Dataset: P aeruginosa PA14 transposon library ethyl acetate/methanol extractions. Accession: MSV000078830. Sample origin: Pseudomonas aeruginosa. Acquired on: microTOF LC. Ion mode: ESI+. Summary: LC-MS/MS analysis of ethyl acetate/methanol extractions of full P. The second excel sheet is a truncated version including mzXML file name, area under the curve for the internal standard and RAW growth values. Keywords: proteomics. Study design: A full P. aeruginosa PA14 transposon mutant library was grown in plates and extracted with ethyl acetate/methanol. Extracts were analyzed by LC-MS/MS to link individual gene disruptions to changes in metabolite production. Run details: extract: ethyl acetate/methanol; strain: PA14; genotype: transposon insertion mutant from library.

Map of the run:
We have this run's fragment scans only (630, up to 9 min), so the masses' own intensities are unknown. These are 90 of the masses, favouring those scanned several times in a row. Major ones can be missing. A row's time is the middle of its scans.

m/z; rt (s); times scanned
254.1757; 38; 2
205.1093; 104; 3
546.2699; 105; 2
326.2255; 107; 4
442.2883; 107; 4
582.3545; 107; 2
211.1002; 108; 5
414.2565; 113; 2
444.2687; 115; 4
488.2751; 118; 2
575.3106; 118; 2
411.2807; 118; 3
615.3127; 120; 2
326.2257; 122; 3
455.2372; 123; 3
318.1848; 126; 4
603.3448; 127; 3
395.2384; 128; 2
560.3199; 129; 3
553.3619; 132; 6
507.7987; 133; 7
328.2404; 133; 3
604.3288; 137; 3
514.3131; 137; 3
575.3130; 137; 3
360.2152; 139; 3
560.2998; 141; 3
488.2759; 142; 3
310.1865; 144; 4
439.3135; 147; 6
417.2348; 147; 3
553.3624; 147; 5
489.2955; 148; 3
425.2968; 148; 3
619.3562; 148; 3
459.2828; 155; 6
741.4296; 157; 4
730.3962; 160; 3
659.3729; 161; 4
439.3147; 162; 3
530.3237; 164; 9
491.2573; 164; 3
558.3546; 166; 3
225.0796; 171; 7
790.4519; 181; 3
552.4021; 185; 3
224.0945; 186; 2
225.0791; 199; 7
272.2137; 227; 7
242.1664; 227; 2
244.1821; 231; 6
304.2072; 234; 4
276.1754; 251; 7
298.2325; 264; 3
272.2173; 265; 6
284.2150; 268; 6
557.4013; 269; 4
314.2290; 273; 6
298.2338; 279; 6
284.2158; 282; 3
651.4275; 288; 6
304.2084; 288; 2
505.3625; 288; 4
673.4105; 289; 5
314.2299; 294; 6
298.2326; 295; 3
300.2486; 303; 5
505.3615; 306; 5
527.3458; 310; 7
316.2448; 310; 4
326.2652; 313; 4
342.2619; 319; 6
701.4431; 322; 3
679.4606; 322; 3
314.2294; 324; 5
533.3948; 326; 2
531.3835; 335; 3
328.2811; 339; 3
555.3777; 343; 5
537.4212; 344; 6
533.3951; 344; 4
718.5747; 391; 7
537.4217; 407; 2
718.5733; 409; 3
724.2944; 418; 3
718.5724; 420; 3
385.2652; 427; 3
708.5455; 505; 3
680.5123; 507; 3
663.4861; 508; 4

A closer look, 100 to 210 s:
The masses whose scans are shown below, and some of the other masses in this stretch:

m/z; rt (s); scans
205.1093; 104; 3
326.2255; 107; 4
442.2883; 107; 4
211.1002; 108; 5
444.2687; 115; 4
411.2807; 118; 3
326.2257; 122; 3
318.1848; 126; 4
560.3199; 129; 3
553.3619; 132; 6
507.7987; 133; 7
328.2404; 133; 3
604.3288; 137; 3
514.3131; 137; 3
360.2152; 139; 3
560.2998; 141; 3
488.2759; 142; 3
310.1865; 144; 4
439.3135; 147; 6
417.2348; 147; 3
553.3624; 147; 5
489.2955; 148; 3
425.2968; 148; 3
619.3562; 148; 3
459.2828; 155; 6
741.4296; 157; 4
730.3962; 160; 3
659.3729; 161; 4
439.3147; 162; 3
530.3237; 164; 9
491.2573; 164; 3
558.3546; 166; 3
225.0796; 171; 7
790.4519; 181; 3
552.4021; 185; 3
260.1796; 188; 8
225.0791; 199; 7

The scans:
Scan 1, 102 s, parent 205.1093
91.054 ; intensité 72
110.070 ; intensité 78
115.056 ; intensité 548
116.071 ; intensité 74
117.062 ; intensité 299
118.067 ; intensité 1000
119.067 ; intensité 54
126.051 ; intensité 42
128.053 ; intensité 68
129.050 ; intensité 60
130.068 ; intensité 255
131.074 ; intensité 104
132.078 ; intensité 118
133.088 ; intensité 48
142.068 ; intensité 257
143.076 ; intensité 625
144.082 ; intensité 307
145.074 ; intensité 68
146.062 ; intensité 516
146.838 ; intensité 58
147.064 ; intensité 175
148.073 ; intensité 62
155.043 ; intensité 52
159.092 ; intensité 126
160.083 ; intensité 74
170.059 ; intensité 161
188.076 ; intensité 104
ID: Reads as calcium adduct ion (CaC6H19N3O2+). (p = 0.71)

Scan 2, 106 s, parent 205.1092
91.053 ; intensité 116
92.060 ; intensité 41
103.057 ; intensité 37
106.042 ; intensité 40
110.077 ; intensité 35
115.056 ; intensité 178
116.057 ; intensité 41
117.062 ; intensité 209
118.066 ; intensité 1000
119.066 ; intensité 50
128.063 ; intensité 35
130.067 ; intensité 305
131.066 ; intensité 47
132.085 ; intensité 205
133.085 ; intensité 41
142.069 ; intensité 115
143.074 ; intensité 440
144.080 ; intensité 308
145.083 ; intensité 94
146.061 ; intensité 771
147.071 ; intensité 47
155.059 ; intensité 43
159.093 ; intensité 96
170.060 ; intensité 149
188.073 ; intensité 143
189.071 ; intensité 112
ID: Reads as calcium adduct ion (CaC6H19N3O2+). (p = 0.71)

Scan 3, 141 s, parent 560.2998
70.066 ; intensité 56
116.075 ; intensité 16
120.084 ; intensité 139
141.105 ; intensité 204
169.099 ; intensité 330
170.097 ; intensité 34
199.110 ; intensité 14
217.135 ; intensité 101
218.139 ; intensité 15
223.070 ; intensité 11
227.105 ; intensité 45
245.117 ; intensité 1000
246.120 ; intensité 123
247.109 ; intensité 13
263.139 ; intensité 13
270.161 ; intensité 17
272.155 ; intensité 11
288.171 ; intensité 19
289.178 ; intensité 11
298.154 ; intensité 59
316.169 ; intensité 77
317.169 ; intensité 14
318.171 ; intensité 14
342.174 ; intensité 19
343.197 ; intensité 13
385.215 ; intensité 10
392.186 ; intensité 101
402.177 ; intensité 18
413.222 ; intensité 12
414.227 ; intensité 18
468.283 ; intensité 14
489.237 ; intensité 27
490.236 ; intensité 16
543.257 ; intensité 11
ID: Tentative composition C24H42N5O10+. A better scan would help confirm this. (p = 0.74).
Structure candidates for C24H41N5O10 [M+H]+, most likely first: 0.08 CCC(C)C(NC(=O)C(CCC(=O)O)NC(=O)C(N)C(C)O)C(=O)N1CCCC1C(=O)NC(C(=O)O)C(C)O (in silico); 0.05 CC(C)CC(NC(=O)C(CCC(=O)O)NC(=O)C(N)C(C)O)C(=O)N1CCCC1C(=O)NC(C(=O)O)C(C)O (in silico); 0.87 something else
Peak formulas, by exact mass: 316.169 = C10H26N3O8+; 245.117 = C15H17O3+; 217.135 = C13H17N2O+; 169.099 = C8H13N2O2+; 70.066 = C4H8N+

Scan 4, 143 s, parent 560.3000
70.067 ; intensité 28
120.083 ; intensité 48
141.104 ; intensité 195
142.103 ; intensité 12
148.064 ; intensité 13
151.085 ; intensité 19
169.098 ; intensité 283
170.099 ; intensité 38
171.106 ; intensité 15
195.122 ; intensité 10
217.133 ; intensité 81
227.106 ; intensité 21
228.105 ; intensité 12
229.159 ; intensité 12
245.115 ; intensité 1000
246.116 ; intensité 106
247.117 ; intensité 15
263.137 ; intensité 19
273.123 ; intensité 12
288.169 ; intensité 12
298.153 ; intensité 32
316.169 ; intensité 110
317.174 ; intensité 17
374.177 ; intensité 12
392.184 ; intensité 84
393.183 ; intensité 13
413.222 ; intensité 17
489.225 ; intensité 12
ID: Tentative composition C24H42N5O10+. A better scan would help confirm this. (p = 0.62).
Structure candidates for C24H41N5O10 [M+H]+, most likely first: 0.06 CCC(C)C(NC(=O)C(CCC(=O)O)NC(=O)C(N)C(C)O)C(=O)N1CCCC1C(=O)NC(C(=O)O)C(C)O (in silico); 0.04 CC(C)CC(NC(=O)C(CCC(=O)O)NC(=O)C(N)C(C)O)C(=O)N1CCCC1C(=O)NC(C(=O)O)C(C)O (in silico); 0.90 something else
Peak formulas, by exact mass: 316.169 = C10H26N3O8+; 217.133 = C13H17N2O+; 169.098 = C8H13N2O2+

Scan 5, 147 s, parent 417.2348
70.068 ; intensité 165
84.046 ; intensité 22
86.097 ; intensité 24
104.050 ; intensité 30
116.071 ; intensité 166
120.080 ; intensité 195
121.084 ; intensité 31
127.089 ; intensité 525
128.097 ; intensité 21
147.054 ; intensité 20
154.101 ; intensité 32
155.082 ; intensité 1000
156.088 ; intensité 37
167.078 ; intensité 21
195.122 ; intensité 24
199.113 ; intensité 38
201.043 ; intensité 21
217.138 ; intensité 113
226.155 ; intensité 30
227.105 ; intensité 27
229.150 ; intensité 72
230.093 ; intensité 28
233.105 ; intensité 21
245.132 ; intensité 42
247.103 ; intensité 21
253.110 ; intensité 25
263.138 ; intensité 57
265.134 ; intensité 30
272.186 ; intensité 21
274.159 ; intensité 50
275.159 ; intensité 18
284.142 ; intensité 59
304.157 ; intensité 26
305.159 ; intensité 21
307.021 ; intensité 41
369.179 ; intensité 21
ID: Tentative composition C18H33N4O7+. This spectrum alone may not be enough to confirm it. (p = 0.57).
Peak formulas, by exact mass: 263.138 = C9H19N4O5+ loss of C9H14O2; 155.082 = C7H11N2O2+; 120.080 = C8H10N+; 116.071 = C5H10NO2+

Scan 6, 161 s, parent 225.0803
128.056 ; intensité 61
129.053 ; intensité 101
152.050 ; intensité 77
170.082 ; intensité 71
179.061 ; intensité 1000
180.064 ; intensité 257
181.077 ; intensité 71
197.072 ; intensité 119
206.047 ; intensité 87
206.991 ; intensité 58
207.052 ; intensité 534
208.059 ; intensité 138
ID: Tentative composition C12H9N4O+.

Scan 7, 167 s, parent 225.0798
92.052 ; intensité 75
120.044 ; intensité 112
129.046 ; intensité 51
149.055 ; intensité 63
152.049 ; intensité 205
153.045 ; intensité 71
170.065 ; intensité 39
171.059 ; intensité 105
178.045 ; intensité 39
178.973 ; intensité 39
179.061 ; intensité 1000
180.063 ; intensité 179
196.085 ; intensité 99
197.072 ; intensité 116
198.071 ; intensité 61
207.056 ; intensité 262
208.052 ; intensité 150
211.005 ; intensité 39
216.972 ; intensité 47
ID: Tentative composition C12H9N4O+.

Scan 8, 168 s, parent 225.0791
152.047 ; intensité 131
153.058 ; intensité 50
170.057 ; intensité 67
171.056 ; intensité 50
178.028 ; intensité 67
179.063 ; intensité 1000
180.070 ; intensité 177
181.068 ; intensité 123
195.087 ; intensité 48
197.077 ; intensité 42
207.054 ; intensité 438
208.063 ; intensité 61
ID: Tentative composition C12H9N4O+. Much of the strong signal is not assigned to this ion.

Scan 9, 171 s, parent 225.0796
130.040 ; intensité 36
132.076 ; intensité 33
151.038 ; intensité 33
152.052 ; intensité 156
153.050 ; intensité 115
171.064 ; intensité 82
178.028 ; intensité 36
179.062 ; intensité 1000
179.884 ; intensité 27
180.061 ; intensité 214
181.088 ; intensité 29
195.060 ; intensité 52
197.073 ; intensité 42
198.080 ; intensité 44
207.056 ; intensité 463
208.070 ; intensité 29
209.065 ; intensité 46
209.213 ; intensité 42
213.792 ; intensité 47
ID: Tentative composition C12H9N4O+.

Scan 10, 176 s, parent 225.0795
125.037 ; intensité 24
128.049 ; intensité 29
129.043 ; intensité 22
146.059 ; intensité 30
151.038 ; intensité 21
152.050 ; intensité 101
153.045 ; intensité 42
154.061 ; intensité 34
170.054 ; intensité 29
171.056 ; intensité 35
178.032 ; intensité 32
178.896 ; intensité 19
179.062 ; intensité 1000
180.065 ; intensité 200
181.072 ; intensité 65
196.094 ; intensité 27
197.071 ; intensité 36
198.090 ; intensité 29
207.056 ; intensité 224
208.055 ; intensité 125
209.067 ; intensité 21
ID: Tentative composition C12H9N4O+.

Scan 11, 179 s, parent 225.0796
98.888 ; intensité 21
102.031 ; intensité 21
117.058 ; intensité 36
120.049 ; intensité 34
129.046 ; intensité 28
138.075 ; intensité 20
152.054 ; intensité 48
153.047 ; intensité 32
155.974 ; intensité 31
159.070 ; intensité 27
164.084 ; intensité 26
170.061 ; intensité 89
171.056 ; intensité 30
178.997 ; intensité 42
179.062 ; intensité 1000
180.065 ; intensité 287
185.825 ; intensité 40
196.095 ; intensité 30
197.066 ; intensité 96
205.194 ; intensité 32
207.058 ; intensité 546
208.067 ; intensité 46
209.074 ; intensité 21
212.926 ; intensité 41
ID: Tentative composition C12H9N4O+.

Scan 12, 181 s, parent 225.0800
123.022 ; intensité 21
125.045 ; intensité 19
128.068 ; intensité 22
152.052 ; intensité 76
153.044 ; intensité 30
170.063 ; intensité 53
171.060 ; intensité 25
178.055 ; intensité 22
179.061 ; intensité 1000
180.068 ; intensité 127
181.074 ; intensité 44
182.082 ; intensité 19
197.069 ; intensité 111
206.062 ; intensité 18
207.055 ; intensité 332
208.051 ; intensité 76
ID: Tentative composition C12H9N4O+.

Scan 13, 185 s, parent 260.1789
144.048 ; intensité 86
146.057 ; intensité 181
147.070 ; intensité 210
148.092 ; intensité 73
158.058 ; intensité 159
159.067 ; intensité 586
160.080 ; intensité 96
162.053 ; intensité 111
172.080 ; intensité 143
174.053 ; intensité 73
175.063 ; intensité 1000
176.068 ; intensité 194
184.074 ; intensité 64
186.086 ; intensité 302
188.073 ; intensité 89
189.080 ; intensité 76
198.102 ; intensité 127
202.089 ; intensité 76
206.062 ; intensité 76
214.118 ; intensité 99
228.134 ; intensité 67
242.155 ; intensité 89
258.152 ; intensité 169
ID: Tentative composition C15H22N3O+. This spectrum alone may not be enough to confirm it.

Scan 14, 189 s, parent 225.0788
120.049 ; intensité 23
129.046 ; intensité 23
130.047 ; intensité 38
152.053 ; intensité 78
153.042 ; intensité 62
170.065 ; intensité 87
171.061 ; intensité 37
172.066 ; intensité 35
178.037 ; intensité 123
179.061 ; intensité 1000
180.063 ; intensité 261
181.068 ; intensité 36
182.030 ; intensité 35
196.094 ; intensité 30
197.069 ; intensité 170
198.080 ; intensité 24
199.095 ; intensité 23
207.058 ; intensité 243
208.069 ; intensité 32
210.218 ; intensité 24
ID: Tentative composition C12H9N4O+.

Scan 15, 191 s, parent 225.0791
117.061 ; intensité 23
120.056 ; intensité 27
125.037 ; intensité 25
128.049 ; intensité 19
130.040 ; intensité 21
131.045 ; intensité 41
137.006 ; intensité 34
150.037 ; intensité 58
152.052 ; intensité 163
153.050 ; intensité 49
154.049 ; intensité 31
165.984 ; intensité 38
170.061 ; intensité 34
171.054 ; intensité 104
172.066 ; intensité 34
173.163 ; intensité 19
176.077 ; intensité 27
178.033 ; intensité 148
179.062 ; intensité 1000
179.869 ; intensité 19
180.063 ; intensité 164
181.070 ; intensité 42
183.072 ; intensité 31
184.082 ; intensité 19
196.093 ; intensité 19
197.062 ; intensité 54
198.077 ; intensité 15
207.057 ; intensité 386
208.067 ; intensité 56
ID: Tentative composition C12H9N4O+.

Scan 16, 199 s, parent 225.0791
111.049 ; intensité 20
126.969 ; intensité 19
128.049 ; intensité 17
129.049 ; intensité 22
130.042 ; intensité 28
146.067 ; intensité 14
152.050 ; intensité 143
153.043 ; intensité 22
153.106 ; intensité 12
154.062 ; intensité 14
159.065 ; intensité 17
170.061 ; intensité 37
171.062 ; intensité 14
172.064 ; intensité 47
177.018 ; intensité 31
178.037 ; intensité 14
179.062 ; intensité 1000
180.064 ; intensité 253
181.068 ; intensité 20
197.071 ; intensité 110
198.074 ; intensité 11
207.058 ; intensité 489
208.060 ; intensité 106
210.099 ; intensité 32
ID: Tentative composition C12H9N4O+. Much of the strong signal is not assigned to this ion.

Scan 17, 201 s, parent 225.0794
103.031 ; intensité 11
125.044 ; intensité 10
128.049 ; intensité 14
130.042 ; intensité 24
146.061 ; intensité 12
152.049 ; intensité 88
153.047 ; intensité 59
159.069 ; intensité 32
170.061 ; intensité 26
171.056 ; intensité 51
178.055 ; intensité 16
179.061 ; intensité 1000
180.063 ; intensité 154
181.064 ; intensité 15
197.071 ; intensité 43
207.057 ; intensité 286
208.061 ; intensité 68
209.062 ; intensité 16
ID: Tentative composition C12H9N4O+.

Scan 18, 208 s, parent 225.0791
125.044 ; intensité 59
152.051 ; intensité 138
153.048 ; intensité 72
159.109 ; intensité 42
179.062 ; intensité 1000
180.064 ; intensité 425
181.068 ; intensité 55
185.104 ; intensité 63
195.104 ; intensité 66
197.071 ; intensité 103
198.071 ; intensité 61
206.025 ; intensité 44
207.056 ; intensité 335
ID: Tentative composition C12H9N4O+. A better scan would help confirm this.

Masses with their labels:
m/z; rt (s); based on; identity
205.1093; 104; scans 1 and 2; probably a calcium adduct ion
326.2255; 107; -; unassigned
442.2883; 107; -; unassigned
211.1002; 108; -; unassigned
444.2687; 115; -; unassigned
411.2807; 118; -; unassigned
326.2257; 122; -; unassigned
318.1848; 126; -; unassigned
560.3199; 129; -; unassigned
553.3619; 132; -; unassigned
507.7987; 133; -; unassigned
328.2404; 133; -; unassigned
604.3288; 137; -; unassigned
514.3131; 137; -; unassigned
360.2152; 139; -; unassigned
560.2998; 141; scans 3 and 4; tentatively C24H42N5O10+
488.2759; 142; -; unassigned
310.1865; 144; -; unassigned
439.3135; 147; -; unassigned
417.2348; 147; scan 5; tentatively C18H33N4O7+
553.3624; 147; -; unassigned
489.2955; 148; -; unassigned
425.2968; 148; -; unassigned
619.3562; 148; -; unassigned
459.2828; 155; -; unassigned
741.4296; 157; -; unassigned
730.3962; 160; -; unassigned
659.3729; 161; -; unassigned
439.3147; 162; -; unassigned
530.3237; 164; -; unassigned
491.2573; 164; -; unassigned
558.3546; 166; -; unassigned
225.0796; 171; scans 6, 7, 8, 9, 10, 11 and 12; tentatively C12H9N4O+
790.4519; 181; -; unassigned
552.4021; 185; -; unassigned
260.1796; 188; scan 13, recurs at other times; tentatively C15H22N3O+ (perhaps background, or a peak's tail)
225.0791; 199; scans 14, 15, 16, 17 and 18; tentatively C12H9N4O+